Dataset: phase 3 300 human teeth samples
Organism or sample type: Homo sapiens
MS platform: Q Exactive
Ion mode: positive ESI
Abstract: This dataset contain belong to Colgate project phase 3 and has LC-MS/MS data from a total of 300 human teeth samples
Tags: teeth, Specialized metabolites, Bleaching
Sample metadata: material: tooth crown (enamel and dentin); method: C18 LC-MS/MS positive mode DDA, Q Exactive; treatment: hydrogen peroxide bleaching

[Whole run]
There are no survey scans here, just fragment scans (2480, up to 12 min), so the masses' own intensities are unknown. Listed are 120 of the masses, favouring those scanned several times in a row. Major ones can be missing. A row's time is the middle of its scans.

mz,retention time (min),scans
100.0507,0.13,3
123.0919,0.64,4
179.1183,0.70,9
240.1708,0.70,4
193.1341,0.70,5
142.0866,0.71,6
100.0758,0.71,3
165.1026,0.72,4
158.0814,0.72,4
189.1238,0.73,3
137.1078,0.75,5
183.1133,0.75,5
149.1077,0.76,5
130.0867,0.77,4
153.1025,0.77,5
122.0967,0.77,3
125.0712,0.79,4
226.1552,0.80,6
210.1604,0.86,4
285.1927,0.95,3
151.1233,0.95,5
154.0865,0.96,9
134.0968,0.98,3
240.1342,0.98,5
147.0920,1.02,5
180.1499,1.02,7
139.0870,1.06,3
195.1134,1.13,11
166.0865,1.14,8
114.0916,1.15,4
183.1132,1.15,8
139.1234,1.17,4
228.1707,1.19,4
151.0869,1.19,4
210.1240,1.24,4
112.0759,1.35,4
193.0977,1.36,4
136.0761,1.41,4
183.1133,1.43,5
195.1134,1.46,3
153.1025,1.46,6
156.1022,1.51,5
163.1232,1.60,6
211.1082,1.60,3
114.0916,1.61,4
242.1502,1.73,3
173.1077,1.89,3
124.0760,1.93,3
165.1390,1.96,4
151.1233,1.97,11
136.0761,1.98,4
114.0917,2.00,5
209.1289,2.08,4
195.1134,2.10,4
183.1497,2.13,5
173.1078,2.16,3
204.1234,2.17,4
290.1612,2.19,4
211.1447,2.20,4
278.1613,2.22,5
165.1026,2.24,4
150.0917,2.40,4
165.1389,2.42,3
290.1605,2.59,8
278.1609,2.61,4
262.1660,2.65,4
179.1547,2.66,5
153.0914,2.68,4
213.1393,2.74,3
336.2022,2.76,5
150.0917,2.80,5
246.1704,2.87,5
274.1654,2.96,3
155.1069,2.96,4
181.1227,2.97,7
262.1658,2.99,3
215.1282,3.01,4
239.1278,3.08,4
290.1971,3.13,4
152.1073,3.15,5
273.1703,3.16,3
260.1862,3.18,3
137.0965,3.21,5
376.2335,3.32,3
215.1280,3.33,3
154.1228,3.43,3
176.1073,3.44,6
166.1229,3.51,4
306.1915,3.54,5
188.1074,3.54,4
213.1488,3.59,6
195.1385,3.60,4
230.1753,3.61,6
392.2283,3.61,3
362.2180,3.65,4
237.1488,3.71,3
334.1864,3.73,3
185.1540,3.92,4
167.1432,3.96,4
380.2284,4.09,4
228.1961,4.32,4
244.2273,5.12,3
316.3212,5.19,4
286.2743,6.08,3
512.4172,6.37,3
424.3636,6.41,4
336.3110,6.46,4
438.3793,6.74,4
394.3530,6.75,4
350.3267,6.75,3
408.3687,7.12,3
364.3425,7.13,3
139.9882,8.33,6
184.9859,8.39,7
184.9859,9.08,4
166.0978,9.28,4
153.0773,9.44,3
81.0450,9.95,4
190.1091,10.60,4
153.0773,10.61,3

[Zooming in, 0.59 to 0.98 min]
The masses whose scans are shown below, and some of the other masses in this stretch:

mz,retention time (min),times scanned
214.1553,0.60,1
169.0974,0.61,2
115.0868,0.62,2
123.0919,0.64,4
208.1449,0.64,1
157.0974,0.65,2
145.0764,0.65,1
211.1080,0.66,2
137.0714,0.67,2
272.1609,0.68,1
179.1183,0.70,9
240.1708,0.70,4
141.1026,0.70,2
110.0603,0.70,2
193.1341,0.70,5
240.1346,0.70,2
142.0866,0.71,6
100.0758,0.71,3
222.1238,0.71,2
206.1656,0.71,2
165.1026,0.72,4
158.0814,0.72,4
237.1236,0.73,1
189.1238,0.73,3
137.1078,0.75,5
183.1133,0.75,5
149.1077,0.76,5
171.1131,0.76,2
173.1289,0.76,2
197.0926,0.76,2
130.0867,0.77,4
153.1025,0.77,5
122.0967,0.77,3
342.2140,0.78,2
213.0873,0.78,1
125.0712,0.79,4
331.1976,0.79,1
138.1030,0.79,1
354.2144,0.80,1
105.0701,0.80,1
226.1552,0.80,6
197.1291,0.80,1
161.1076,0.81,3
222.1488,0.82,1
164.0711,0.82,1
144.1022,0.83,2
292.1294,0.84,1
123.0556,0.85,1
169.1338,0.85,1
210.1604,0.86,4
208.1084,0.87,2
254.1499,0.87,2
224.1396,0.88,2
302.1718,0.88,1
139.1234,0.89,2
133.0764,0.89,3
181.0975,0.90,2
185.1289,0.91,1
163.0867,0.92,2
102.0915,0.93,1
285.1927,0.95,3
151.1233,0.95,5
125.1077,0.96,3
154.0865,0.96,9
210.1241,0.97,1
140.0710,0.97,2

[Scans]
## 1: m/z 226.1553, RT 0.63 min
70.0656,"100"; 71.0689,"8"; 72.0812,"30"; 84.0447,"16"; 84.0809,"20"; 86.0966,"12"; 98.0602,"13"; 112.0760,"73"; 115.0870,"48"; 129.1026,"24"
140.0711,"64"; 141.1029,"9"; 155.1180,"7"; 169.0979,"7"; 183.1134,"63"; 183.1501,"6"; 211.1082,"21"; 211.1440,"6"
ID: Ion formula probably C11H20N3O2+.
Peaks:
m/z 183.1501 C10H19N2O+ (HNCO lost)
m/z 183.1134 C9H15N2O2+ (C2H5N lost)
m/z 169.0979 C8H13N2O2+ (C3H7N lost)
m/z 155.1180 C8H15N2O+ (C3H5NO lost)
m/z 141.1029 C7H13N2O+ (C4H7NO lost)
m/z 140.0711 C7H10NO2+ (C4H10N2 lost)
m/z 129.1026 C6H13N2O+ (C5H7NO lost)
m/z 115.0870 C5H11N2O+
m/z 112.0760 C6H10NO+
m/z 98.0602 C5H8NO+
m/z 86.0966 C5H12N+
m/z 84.0809 C5H10N+
m/z 84.0447 C4H6NO+
m/z 72.0812 C4H10N+
m/z 70.0656 C4H8N+

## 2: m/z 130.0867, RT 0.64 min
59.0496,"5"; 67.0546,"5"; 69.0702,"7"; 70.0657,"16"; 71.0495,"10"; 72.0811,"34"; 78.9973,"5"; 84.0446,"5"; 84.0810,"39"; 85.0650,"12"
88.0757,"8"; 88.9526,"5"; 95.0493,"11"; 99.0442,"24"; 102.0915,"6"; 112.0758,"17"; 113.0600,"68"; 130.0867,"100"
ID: Ion C6H12NO2+, likely [M+H]+ of C6H11NO2; structure open.
Peaks:
m/z 130.0867 C6H12NO2+ (precursor)
m/z 113.0600 C6H9O2+ (NH3 lost)
m/z 112.0758 C6H10NO+ (H2O lost)
m/z 102.0915 C5H12NO+ (CO lost)
m/z 99.0442 C5H7O2+ (CH5N lost)
m/z 95.0493 C6H7O+ (H2O + NH3 lost)
m/z 88.0757 C4H10NO+ (C2H2O lost)
m/z 85.0650 C5H9O+ (CH3NO lost)
m/z 84.0810 C5H10N+ (CH2O2 lost)
m/z 84.0446 C4H6NO+ (C2H6O lost)
m/z 72.0811 C4H10N+ (C2H2O2 lost)
m/z 71.0495 C4H7O+ (C2H5NO lost)
m/z 70.0657 C4H8N+ (C2H4O2 lost)
m/z 69.0702 C5H9+ (CH3NO2 lost)
m/z 67.0546 C5H7+ (CH5NO2 lost)
m/z 59.0496 C3H7O+ (C3H5NO lost)

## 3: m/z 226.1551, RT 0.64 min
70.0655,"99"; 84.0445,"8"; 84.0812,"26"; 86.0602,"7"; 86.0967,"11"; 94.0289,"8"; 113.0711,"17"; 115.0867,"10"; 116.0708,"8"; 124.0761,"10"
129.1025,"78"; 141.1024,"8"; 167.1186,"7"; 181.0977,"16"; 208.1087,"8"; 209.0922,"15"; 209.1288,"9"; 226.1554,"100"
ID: Composition C11H20N3O2+; not identified further.
Peaks:
m/z 226.1554 C11H20N3O2+ (precursor)
m/z 209.1288 C11H17N2O2+ (NH3 lost)
m/z 181.0977 C9H13N2O2+ (C2H7N lost)
m/z 167.1186 C9H15N2O+ (C2H5NO lost)
m/z 141.1024 C7H13N2O+ (C4H7NO lost)
m/z 129.1025 C6H13N2O+ (C5H7NO lost)
m/z 124.0761 C7H10NO+
m/z 116.0708 C5H10NO2+
m/z 115.0867 C5H11N2O+
m/z 113.0711 C5H9N2O+
m/z 94.0289 C5H4NO+
m/z 86.0967 C5H12N+
m/z 86.0602 C4H8NO+
m/z 84.0812 C5H10N+
m/z 84.0445 C4H6NO+
m/z 70.0655 C4H8N+

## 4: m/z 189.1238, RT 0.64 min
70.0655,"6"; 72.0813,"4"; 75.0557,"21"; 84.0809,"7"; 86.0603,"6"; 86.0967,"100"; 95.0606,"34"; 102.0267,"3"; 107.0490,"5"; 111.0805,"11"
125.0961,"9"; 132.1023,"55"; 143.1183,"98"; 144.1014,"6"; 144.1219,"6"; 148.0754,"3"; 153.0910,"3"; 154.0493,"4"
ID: Ion C8H17N2O3+, likely [M+H]+ of C8H16N2O3; structure open. Likely class: Carboxylic acids and derivatives.
Peaks:
m/z 144.1014 C7H14NO2+ (CH3NO lost)
m/z 143.1183 C7H15N2O+ (CH2O2 lost)
m/z 132.1023 C6H14NO2+ (C2H3NO lost)
m/z 111.0805 C7H11O+ (CH6N2O2 lost)
m/z 107.0490 C7H7O+
m/z 95.0606 C5H7N2+
m/z 86.0967 C5H12N+
m/z 86.0603 C4H8NO+
m/z 84.0809 C5H10N+
m/z 75.0557 C2H7N2O+
m/z 72.0813 C4H10N+
m/z 70.0655 C4H8N+
Possible structures for C8H16N2O3 [M+H]+ (probability):
Gly-Ile, CCC(C)C(NC(=O)CN)C(=O)O, p=15%
Gly-Leu, CC(C)CC(NC(=O)CN)C(=O)O, p=12%
none of these, p=73%

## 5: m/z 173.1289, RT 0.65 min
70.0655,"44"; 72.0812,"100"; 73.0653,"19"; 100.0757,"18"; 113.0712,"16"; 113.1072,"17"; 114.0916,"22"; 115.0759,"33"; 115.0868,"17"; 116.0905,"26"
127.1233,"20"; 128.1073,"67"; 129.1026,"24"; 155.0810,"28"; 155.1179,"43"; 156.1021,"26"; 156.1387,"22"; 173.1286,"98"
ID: Ion C8H17N2O2+, likely [M+H]+ of C8H16N2O2; structure open.
Peaks:
m/z 173.1286 C8H17N2O2+ (precursor)
m/z 156.1021 C8H14NO2+ (NH3 lost)
m/z 155.1179 C8H15N2O+ (H2O lost)
m/z 129.1026 C6H13N2O+ (C2H4O lost)
m/z 128.1073 C7H14NO+ (CH3NO lost)
m/z 127.1233 C7H15N2+ (CH2O2 lost)
m/z 115.0868 C5H11N2O+ (C3H6O lost)
m/z 115.0759 C6H11O2+ (C2H6N2 lost)
m/z 114.0916 C6H12NO+ (C2H5NO lost)
m/z 113.1072 C6H13N2+ (C2H4O2 lost)
m/z 113.0712 C5H9N2O+ (C3H8O lost)
m/z 100.0757 C5H10NO+ (C3H7NO lost)
m/z 73.0653 C4H9O+
m/z 72.0812 C4H10N+
m/z 70.0655 C4H8N+
Possible structures for C8H16N2O2 [M+H]+ (probability):
N-(4-aminobutyl)-3-oxobutanamide, CC(=O)CC(=O)NCCCCN, p=16%
CC(=O)C(=O)NCCCCCN (in silico), p=5%
CCC(=O)C(=O)NCCCCN (in silico), p=4%
none of these, p=75%

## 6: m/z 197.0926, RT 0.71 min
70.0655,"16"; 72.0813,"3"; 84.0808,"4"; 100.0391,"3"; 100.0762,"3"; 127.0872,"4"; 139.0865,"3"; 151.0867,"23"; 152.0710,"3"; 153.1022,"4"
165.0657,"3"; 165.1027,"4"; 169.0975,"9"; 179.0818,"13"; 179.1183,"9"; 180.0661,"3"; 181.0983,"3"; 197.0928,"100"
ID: Composition C9H13N2O3+; not identified further.
Peaks:
m/z 197.0928 C9H13N2O3+ (precursor)
m/z 180.0661 C9H10NO3+ (NH3 lost)
m/z 179.0818 C9H11N2O2+ (H2O lost)
m/z 169.0975 C8H13N2O2+ (CO lost)
m/z 165.0657 C8H9N2O2+ (CH4O lost)
m/z 153.1022 C8H13N2O+ (CO2 lost)
m/z 152.0710 C8H10NO2+ (CH3NO lost)
m/z 151.0867 C8H11N2O+ (CH2O2 lost)
m/z 139.0865 C7H11N2O+ (C2H2O2 lost)
m/z 127.0872 C6H11N2O+ (C3H2O2 lost)
m/z 100.0762 C5H10NO+ (C4H3NO2 lost)
m/z 100.0391 C4H6NO2+ (C5H7NO lost)
m/z 84.0808 C5H10N+
m/z 72.0813 C4H10N+
m/z 70.0655 C4H8N+

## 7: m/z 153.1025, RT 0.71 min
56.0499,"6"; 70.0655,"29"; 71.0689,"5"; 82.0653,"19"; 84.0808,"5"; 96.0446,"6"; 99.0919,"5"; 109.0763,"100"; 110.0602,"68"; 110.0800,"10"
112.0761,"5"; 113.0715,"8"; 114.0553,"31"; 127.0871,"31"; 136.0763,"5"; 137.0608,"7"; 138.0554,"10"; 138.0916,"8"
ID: Composition C8H13N2O+; not identified further.
Peaks:
m/z 136.0763 C8H10NO+ (NH3 lost)
m/z 127.0871 C6H11N2O+ (C2H2 lost)
m/z 113.0715 C5H9N2O+ (C3H4 lost)
m/z 112.0761 C6H10NO+ (C2H3N lost)
m/z 110.0602 C6H8NO+ (C2H5N lost)
m/z 109.0763 C6H9N2+ (C2H4O lost)
m/z 99.0919 C5H11N2+ (C3H2O lost)
m/z 96.0446 C5H6NO+ (C3H7N lost)
m/z 84.0808 C5H10N+ (C3H3NO lost)
m/z 82.0653 C5H8N+ (C3H5NO lost)
m/z 70.0655 C4H8N+ (C4H5NO lost)
m/z 56.0499 C3H6N+ (C5H7NO lost)

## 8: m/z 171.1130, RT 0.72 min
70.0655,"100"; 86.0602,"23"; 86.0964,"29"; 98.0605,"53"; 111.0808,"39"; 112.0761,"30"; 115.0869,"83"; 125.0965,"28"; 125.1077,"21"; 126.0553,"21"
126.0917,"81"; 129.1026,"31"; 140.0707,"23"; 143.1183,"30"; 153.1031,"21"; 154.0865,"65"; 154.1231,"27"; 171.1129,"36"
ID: Composition C8H15N2O2+; not identified further.
Peaks:
m/z 171.1129 C8H15N2O2+ (precursor)
m/z 154.0865 C8H12NO2+ (NH3 lost)
m/z 153.1031 C8H13N2O+ (H2O lost)
m/z 143.1183 C7H15N2O+ (CO lost)
m/z 140.0707 C7H10NO2+ (CH5N lost)
m/z 129.1026 C6H13N2O+ (C2H2O lost)
m/z 126.0917 C7H12NO+ (CH3NO lost)
m/z 126.0553 C6H8NO2+ (C2H7N lost)
m/z 125.1077 C7H13N2+ (CH2O2 lost)
m/z 115.0869 C5H11N2O+ (C3H4O lost)
m/z 112.0761 C6H10NO+ (C2H5NO lost)
m/z 111.0808 C7H11O+ (CH4N2O lost)
m/z 98.0605 C5H8NO+ (C3H7NO lost)
m/z 86.0964 C5H12N+ (C3H3NO2 lost)
m/z 86.0602 C4H8NO+ (C4H7NO lost)
m/z 70.0655 C4H8N+

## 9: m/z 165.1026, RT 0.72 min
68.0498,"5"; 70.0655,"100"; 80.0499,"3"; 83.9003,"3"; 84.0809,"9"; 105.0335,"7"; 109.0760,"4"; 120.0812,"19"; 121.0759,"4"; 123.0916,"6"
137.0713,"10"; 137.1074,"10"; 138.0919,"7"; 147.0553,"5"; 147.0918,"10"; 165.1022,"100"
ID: Composition C9H13N2O+; not identified further.
Peaks:
m/z 165.1022 C9H13N2O+ (precursor)
m/z 147.0918 C9H11N2+ (H2O lost)
m/z 138.0919 C8H12NO+ (HCN lost)
m/z 137.1074 C8H13N2+ (CO lost)
m/z 137.0713 C7H9N2O+ (C2H4 lost)
m/z 120.0812 C8H10N+ (CH3NO lost)
m/z 105.0335 C7H5O+ (C2H8N2 lost)
m/z 84.0809 C5H10N+ (C4H3NO lost)
m/z 70.0655 C4H8N+ (C5H5NO lost)
m/z 68.0498 C4H6N+ (C5H7NO lost)

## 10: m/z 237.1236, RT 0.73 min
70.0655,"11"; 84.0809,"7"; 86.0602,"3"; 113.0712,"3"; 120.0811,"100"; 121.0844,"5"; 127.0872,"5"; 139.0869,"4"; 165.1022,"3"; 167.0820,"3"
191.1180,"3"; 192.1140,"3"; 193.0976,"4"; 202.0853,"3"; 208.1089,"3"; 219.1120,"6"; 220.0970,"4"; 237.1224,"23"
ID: Ion C12H17N2O3+, likely [M+H]+ of C12H16N2O3; structure open. Likely class: Carboxylic acids and derivatives.
Peaks:
m/z 237.1224 C12H17N2O3+ (precursor)
m/z 193.0976 C10H13N2O2+ (C2H4O lost)
m/z 127.0872 C6H11N2O+
m/z 120.0811 C8H10N+
m/z 84.0809 C5H10N+
m/z 70.0655 C4H8N+

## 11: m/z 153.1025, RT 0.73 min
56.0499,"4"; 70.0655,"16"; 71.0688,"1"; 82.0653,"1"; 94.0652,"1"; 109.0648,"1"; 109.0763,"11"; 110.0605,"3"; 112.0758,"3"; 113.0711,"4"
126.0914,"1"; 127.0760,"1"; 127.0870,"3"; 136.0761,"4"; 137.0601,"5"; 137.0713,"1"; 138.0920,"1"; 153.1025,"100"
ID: Composition C8H13N2O+; not identified further.
Peaks:
m/z 153.1025 C8H13N2O+ (precursor)
m/z 137.0713 C7H9N2O+ (CH4 lost)
m/z 136.0761 C8H10NO+ (NH3 lost)
m/z 127.0870 C6H11N2O+ (C2H2 lost)
m/z 126.0914 C7H12NO+ (HCN lost)
m/z 113.0711 C5H9N2O+ (C3H4 lost)
m/z 112.0758 C6H10NO+ (C2H3N lost)
m/z 110.0605 C6H8NO+ (C2H5N lost)
m/z 109.0763 C6H9N2+ (C2H4O lost)
m/z 109.0648 C7H9O+ (CH4N2 lost)
m/z 94.0652 C6H8N+ (C2H5NO lost)
m/z 82.0653 C5H8N+ (C3H5NO lost)
m/z 70.0655 C4H8N+ (C4H5NO lost)
m/z 56.0499 C3H6N+ (C5H7NO lost)

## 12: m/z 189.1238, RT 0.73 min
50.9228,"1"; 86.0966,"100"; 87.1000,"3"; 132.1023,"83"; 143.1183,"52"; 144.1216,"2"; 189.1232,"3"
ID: Ion C8H17N2O3+, likely [M+H]+ of C8H16N2O3; structure open. Likely class: Carboxylic acids and derivatives.
Peaks:
m/z 189.1232 C8H17N2O3+ (precursor)
m/z 143.1183 C7H15N2O+ (CH2O2 lost)
m/z 132.1023 C6H14NO2+ (C2H3NO lost)
m/z 86.0966 C5H12N+
Possible structures for C8H16N2O3 [M+H]+ (probability):
Gly-Ile, CCC(C)C(NC(=O)CN)C(=O)O, p=16%
Gly-Leu, CC(C)CC(NC(=O)CN)C(=O)O, p=12%
none of these, p=72%

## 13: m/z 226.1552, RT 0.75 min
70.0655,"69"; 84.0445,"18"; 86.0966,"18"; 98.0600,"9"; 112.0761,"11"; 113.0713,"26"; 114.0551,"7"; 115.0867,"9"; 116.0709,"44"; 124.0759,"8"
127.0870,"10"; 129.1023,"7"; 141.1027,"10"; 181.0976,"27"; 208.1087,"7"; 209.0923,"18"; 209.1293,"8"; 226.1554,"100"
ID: Composition C11H20N3O2+; not identified further.
Peaks:
m/z 226.1554 C11H20N3O2+ (precursor)
m/z 209.1293 C11H17N2O2+ (NH3 lost)
m/z 181.0976 C9H13N2O2+ (C2H7N lost)
m/z 141.1027 C7H13N2O+ (C4H7NO lost)
m/z 129.1023 C6H13N2O+ (C5H7NO lost)
m/z 127.0870 C6H11N2O+ (C5H9NO lost)
m/z 124.0759 C7H10NO+
m/z 116.0709 C5H10NO2+
m/z 115.0867 C5H11N2O+
m/z 114.0551 C5H8NO2+
m/z 113.0713 C5H9N2O+
m/z 112.0761 C6H10NO+
m/z 98.0600 C5H8NO+
m/z 86.0966 C5H12N+
m/z 84.0445 C4H6NO+
m/z 70.0655 C4H8N+

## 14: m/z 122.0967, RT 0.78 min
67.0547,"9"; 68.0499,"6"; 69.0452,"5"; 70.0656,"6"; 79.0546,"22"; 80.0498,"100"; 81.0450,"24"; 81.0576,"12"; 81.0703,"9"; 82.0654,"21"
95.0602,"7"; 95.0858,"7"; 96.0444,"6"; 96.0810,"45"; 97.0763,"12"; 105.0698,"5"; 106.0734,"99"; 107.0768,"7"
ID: Ion C8H12N+, likely [M+H]+ of C8H11N; structure open.
Peaks:
m/z 105.0698 C8H9+ (NH3 lost)
m/z 96.0810 C6H10N+ (C2H2 lost)
m/z 95.0858 C7H11+ (HCN lost)
m/z 82.0654 C5H8N+ (C3H4 lost)
m/z 81.0703 C6H9+ (C2H3N lost)
m/z 80.0498 C5H6N+ (C3H6 lost)
m/z 79.0546 C6H7+ (C2H5N lost)
m/z 70.0656 C4H8N+ (C4H4 lost)
m/z 68.0499 C4H6N+ (C4H6 lost)
m/z 67.0547 C5H7+ (C3H5N lost)
Possible structures for C8H11N [M+H]+ (probability):
Phenethylamine, NCCc1ccccc1, p=10%
none of these, p=90%

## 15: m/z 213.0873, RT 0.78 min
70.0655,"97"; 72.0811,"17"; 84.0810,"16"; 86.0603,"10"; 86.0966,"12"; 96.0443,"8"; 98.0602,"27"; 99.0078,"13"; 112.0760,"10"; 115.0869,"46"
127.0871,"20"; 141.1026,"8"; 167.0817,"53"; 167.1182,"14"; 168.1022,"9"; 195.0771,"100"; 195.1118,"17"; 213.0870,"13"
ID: [M+H]+ of C9H12N2O4; a weak lead is 4-oxo-4-[(2-oxopiperidin-3-yl)amino]but-2-enoic acid, O=C(O)C=CC(=O)NC1CCCNC1=O or something close to it. Likely class: Carboxylic acids and derivatives.
Peaks:
m/z 213.0870 C9H13N2O4+ (precursor)
m/z 195.0771 C9H11N2O3+ (H2O lost)
m/z 167.0817 C8H11N2O2+ (CH2O2 lost)
m/z 141.1026 C7H13N2O+ (C2O3 lost)
m/z 127.0871 C6H11N2O+ (C3H2O3 lost)
m/z 115.0869 C5H11N2O+ (C4H2O3 lost)
m/z 112.0760 C6H10NO+
m/z 99.0078 C4H3O3+
m/z 98.0602 C5H8NO+
m/z 96.0443 C5H6NO+
m/z 86.0603 C4H8NO+
m/z 84.0810 C5H10N+
m/z 72.0811 C4H10N+
m/z 70.0655 C4H8N+
Possible structures for C9H12N2O4 [M+H]+ (probability):
4-oxo-4-[(2-oxopiperidin-3-yl)amino]but-2-enoic acid, O=C(O)C=CC(=O)NC1CCCNC1=O, p=20%
none of these, p=80%

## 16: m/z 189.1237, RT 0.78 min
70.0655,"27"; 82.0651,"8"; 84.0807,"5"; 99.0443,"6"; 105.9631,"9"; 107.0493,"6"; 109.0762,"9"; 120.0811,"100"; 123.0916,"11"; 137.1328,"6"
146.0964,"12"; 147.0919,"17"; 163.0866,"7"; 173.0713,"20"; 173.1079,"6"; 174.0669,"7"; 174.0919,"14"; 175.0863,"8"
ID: Composition C8H17N2O3+; not identified further.

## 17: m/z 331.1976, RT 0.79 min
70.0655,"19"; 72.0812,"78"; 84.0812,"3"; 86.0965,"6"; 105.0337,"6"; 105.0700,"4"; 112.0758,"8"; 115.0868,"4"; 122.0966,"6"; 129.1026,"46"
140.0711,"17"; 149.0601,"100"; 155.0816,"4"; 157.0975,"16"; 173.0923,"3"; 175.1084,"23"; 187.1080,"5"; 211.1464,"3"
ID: Ion formula probably C14H27N4O5+.
Peaks:
m/z 187.1080 C8H15N2O3+
m/z 175.1084 C7H15N2O3+
m/z 157.0975 C7H13N2O2+
m/z 149.0601 C9H9O2+
m/z 140.0711 C7H10NO2+
m/z 129.1026 C6H13N2O+
m/z 122.0966 C8H12N+
m/z 115.0868 C5H11N2O+
m/z 112.0758 C6H10NO+
m/z 105.0337 C7H5O+
m/z 86.0965 C5H12N+
m/z 72.0812 C4H10N+
m/z 70.0655 C4H8N+

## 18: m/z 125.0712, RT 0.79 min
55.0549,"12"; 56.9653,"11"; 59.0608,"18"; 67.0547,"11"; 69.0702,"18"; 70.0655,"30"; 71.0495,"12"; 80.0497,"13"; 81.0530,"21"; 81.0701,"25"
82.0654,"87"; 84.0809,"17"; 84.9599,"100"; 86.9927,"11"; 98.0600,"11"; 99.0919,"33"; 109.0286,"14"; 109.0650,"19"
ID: Ion formula probably C6H9N2O+.

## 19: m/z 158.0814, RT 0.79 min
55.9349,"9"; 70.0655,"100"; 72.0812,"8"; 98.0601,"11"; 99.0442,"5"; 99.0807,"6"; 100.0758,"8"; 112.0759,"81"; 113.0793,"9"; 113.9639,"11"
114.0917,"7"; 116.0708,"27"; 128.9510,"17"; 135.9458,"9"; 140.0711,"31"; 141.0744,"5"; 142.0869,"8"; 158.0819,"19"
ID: Tentatively N-acetylproline, CC(=O)N1CCCC1C(=O)O (C7H11NO3, [M+H]+).
Peaks:
m/z 158.0819 C7H12NO3+ (precursor)
m/z 140.0711 C7H10NO2+ (H2O lost)
m/z 116.0708 C5H10NO2+ (C2H2O lost)
m/z 114.0917 C6H12NO+ (CO2 lost)
m/z 112.0759 C6H10NO+ (CH2O2 lost)
m/z 100.0758 C5H10NO+ (C2H2O2 lost)
m/z 99.0807 C6H11O+ (CHNO2 lost)
m/z 99.0442 C5H7O2+ (C2H5NO lost)
m/z 98.0601 C5H8NO+ (C2H4O2 lost)
m/z 72.0812 C4H10N+ (C3H2O3 lost)
m/z 70.0655 C4H8N+ (C3H4O3 lost)
Possible structures for C7H11NO3 [M+H]+ (probability):
N-acetylproline, CC(=O)N1CCCC1C(=O)O, p=70%
none of these, p=30%

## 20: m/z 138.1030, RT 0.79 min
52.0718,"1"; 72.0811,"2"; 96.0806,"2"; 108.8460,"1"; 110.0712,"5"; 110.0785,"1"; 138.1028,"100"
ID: Ion C7H12N3+, likely [M+H]+ of C7H11N3; structure open.
Peaks:
m/z 138.1028 C7H12N3+ (precursor)
m/z 110.0712 C5H8N3+ (C2H4 lost)
m/z 96.0806 C6H10N+ (CH2N2 lost)
m/z 72.0811 C4H10N+ (C3H2N2 lost)
Possible structures (probability):
4,5,6,7-tetrahydro-1H-benzimidazol-2-amine, Nc1nc2c([nH]1)CCCC2 as [M+H]+, p=6%
1-ethyl-6-methylpyridazin-1-ium-3-amine, CC[n+]1nc(N)ccc1C as [M]+, p=5%
none of these, p=89%

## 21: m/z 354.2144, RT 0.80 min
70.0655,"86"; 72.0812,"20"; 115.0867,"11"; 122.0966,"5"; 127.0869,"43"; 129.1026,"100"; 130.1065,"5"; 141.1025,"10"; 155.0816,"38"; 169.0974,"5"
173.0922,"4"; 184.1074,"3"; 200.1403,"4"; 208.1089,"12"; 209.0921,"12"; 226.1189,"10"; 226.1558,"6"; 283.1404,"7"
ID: Ion C16H28N5O4+, likely [M+H]+ of C16H27N5O4; structure open.
Peaks:
m/z 283.1404 C12H19N4O4+ (C4H9N lost)
m/z 226.1558 C11H20N3O2+
m/z 226.1189 C10H16N3O3+
m/z 209.0921 C10H13N2O3+
m/z 208.1089 C10H14N3O2+
m/z 173.0922 C7H13N2O3+
m/z 169.0974 C8H13N2O2+
m/z 155.0816 C7H11N2O2+
m/z 141.1025 C7H13N2O+
m/z 129.1026 C6H13N2O+
m/z 127.0869 C6H11N2O+
m/z 122.0966 C8H12N+
m/z 115.0867 C5H11N2O+
m/z 72.0812 C4H10N+
m/z 70.0655 C4H8N+
Possible structures for C16H27N5O4 [M+H]+ (probability):
CC(NC(=O)C1CCCN1C(=O)CN)C(=O)NCC(=O)N1CCCC1 (in silico), p=9%
CNC(=O)C1CCCN1C(=O)C(C)NC(=O)C1CCCN1C(=O)CN (in silico), p=3%
none of these, p=88%

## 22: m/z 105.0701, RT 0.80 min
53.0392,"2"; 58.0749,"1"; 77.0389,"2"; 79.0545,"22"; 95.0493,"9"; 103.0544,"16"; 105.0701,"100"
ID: Elutes with scan 14, and together they fit one molecule, C8H11N, as [M+H]+ there and [M+H-NH3]+ here. The ion is then C8H9+.

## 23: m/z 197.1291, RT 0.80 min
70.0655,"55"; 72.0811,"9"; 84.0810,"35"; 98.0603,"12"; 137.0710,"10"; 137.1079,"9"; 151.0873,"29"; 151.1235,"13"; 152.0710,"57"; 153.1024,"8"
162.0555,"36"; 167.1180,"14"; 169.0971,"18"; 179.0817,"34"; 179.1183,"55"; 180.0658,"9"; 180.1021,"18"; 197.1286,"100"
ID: Composition C10H17N2O2+; not identified further.
Peaks:
m/z 197.1286 C10H17N2O2+ (precursor)
m/z 180.1021 C10H14NO2+ (NH3 lost)
m/z 179.1183 C10H15N2O+ (H2O lost)
m/z 169.0971 C8H13N2O2+ (C2H4 lost)
m/z 167.1180 C9H15N2O+ (CH2O lost)
m/z 153.1024 C8H13N2O+ (C2H4O lost)
m/z 152.0710 C8H10NO2+ (C2H7N lost)
m/z 151.1235 C9H15N2+ (CH2O2 lost)
m/z 151.0873 C8H11N2O+ (C2H6O lost)
m/z 137.1079 C8H13N2+ (C2H4O2 lost)
m/z 137.0710 C7H9N2O+ (C3H8O lost)
m/z 98.0603 C5H8NO+ (C5H9NO lost)
m/z 84.0810 C5H10N+
m/z 72.0811 C4H10N+
m/z 70.0655 C4H8N+

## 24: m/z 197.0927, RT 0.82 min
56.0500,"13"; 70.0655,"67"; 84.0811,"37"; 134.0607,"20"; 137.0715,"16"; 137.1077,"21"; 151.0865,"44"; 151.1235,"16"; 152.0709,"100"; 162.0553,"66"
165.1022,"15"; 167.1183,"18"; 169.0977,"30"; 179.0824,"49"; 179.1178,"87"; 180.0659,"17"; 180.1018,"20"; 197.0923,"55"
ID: Composition C9H13N2O3+; not identified further.
Peaks:
m/z 197.0923 C9H13N2O3+ (precursor)
m/z 180.0659 C9H10NO3+ (NH3 lost)
m/z 179.0824 C9H11N2O2+ (H2O lost)
m/z 169.0977 C8H13N2O2+ (CO lost)
m/z 162.0553 C9H8NO2+ (H2O + NH3 lost)
m/z 152.0709 C8H10NO2+ (CH3NO lost)
m/z 151.0865 C8H11N2O+ (CH2O2 lost)
m/z 137.0715 C7H9N2O+ (C2H4O2 lost)
m/z 134.0607 C8H8NO+ (CH5NO2 lost)
m/z 84.0811 C5H10N+
m/z 70.0655 C4H8N+
m/z 56.0500 C3H6N+

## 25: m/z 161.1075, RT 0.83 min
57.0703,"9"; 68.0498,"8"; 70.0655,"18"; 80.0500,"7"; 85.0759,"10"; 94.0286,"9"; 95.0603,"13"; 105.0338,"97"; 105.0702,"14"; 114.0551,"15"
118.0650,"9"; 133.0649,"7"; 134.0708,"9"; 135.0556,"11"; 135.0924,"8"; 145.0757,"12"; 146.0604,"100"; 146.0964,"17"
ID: Ion formula probably C10H13N2+. Some main peaks are unassigned, so the spectrum may be mixed.

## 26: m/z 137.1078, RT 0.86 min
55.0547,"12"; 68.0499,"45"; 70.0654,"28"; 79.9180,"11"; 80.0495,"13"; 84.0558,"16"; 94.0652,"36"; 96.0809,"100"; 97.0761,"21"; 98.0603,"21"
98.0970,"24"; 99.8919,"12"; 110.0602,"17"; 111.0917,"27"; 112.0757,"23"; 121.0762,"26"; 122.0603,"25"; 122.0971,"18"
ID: Ion formula probably C8H13N2+.
Peaks:
m/z 121.0762 C7H9N2+ (CH4 lost)
m/z 111.0917 C6H11N2+ (C2H2 lost)
m/z 98.0970 C6H12N+ (C2HN lost)
m/z 97.0761 C5H9N2+ (C3H4 lost)
m/z 96.0809 C6H10N+ (C2H3N lost)
m/z 94.0652 C6H8N+ (C2H5N lost)
m/z 80.0495 C5H6N+ (C3H7N lost)
m/z 70.0654 C4H8N+ (C4H5N lost)
m/z 68.0499 C4H6N+ (C4H7N lost)
m/z 55.0547 C4H7+ (C4H6N2 lost)

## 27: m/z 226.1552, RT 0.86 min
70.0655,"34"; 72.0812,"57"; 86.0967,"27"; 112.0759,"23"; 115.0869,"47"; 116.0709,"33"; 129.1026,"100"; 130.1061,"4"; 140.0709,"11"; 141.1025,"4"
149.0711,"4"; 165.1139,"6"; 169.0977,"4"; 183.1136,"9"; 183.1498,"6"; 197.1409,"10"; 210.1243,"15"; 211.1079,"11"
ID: Composition C11H20N3O2+; not identified further.
Peaks:
m/z 210.1243 C10H16N3O2+ (CH4 lost)
m/z 183.1498 C10H19N2O+ (HNCO lost)
m/z 183.1136 C9H15N2O2+ (C2H5N lost)
m/z 169.0977 C8H13N2O2+ (C3H7N lost)
m/z 141.1025 C7H13N2O+ (C4H7NO lost)
m/z 140.0709 C7H10NO2+ (C4H10N2 lost)
m/z 129.1026 C6H13N2O+ (C5H7NO lost)
m/z 116.0709 C5H10NO2+
m/z 115.0869 C5H11N2O+
m/z 112.0759 C6H10NO+
m/z 86.0967 C5H12N+
m/z 72.0812 C4H10N+
m/z 70.0655 C4H8N+

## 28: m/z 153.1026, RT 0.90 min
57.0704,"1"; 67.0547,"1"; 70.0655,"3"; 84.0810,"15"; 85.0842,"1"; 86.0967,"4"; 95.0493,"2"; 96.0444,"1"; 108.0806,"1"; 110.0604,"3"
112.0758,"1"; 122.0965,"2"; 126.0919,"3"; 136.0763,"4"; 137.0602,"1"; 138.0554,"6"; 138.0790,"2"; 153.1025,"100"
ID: Ion C8H13N2O+, likely [M+H]+ of C8H12N2O; structure open.
Peaks:
m/z 153.1025 C8H13N2O+ (precursor)
m/z 138.0790 C7H10N2O+•
m/z 136.0763 C8H10NO+ (NH3 lost)
m/z 126.0919 C7H12NO+ (HCN lost)
m/z 112.0758 C6H10NO+ (C2H3N lost)
m/z 110.0604 C6H8NO+ (C2H5N lost)
m/z 108.0806 C7H10N+ (CH3NO lost)
m/z 96.0444 C5H6NO+ (C3H7N lost)
m/z 95.0493 C6H7O+ (C2H6N2 lost)
m/z 86.0967 C5H12N+ (C3HNO lost)
m/z 84.0810 C5H10N+ (C3H3NO lost)
m/z 70.0655 C4H8N+ (C4H5NO lost)
m/z 67.0547 C5H7+ (C3H6N2O lost)
m/z 57.0704 C4H9+ (C4H4N2O lost)

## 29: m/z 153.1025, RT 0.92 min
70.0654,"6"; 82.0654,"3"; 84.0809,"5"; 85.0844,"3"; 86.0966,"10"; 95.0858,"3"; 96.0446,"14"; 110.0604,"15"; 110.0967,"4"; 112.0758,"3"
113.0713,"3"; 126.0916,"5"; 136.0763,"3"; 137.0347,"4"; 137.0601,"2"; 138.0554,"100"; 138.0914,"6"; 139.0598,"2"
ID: Composition C8H13N2O+; not identified further. Some main peaks are unassigned, so the spectrum may be mixed.

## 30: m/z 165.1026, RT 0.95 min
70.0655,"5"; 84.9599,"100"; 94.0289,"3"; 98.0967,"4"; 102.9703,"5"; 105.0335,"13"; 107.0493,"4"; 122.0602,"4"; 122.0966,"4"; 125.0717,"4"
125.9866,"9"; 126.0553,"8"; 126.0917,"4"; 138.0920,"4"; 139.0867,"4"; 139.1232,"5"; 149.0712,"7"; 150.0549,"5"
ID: Composition C9H13N2O+; not identified further. This scan alone may not settle the call. Some main peaks are unassigned, so the spectrum may be mixed.

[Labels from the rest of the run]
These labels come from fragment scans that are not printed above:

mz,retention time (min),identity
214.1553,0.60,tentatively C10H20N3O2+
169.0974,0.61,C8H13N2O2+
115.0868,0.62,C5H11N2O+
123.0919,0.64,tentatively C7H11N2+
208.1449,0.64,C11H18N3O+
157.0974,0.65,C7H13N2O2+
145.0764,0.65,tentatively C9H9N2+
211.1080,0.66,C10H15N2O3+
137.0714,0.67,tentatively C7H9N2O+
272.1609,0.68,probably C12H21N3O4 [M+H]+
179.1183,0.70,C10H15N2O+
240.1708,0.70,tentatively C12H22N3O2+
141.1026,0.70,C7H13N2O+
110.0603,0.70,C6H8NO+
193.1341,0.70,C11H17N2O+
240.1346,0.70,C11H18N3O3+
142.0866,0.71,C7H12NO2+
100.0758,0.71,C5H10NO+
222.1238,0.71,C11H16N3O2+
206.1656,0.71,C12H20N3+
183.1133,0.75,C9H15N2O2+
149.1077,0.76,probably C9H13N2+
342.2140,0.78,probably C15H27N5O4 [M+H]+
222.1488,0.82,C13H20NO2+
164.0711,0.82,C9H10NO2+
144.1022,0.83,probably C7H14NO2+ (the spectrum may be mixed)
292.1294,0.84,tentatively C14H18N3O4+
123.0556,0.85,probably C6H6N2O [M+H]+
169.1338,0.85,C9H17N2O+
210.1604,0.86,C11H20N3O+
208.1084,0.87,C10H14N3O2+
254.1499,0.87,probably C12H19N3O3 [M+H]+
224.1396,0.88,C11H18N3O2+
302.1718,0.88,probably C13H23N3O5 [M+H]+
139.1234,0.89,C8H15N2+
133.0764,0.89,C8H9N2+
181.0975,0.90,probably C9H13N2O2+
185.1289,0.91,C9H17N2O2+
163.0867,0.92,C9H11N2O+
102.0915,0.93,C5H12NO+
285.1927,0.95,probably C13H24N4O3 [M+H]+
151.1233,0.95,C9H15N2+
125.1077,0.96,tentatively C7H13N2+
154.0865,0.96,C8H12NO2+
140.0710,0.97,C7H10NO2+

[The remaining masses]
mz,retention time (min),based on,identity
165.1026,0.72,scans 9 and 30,C9H13N2O+
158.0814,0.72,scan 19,"tentatively N-acetylproline, C7H11NO3 [M+H]+"
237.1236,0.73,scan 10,probably C12H16N2O3 [M+H]+
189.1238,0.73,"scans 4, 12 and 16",probably C8H16N2O3 [M+H]+
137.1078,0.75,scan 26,tentatively C8H13N2+
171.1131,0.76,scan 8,C8H15N2O2+
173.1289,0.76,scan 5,probably C8H16N2O2 [M+H]+
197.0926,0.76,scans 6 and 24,C9H13N2O3+
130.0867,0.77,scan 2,probably C6H11NO2 [M+H]+
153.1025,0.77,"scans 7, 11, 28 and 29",probably C8H12N2O [M+H]+
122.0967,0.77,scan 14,probably C8H11N [M+H]+
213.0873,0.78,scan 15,"tentatively 4-oxo-4-[(2-oxopiperidin-3-yl)amino]but-2-enoic acid or an isomer, C9H12N2O4 [M+H]+"
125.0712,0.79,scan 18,tentatively C6H9N2O+
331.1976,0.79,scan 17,tentatively C14H27N4O5+
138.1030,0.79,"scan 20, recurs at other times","probably C7H11N3 [M+H]+ (perhaps background, or a peak's tail)"
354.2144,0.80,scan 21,probably C16H27N5O4 [M+H]+
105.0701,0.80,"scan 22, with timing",probably [M+H-NH3]+ of the molecule that gives 122.0967 (C8H11N)
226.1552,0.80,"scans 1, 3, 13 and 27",tentatively C11H20N3O2+
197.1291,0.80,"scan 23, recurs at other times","C10H17N2O2+ (perhaps background, or a peak's tail)"
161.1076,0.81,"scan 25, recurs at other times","tentatively C10H13N2+ (the spectrum may be mixed) (perhaps background, or a peak's tail)"
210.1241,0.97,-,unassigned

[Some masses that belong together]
- At 0.77 min, 2 masses probably come from one molecule, C8H11N: 122.0967 [M+H]+ and 105.0701 [M+H-NH3]+.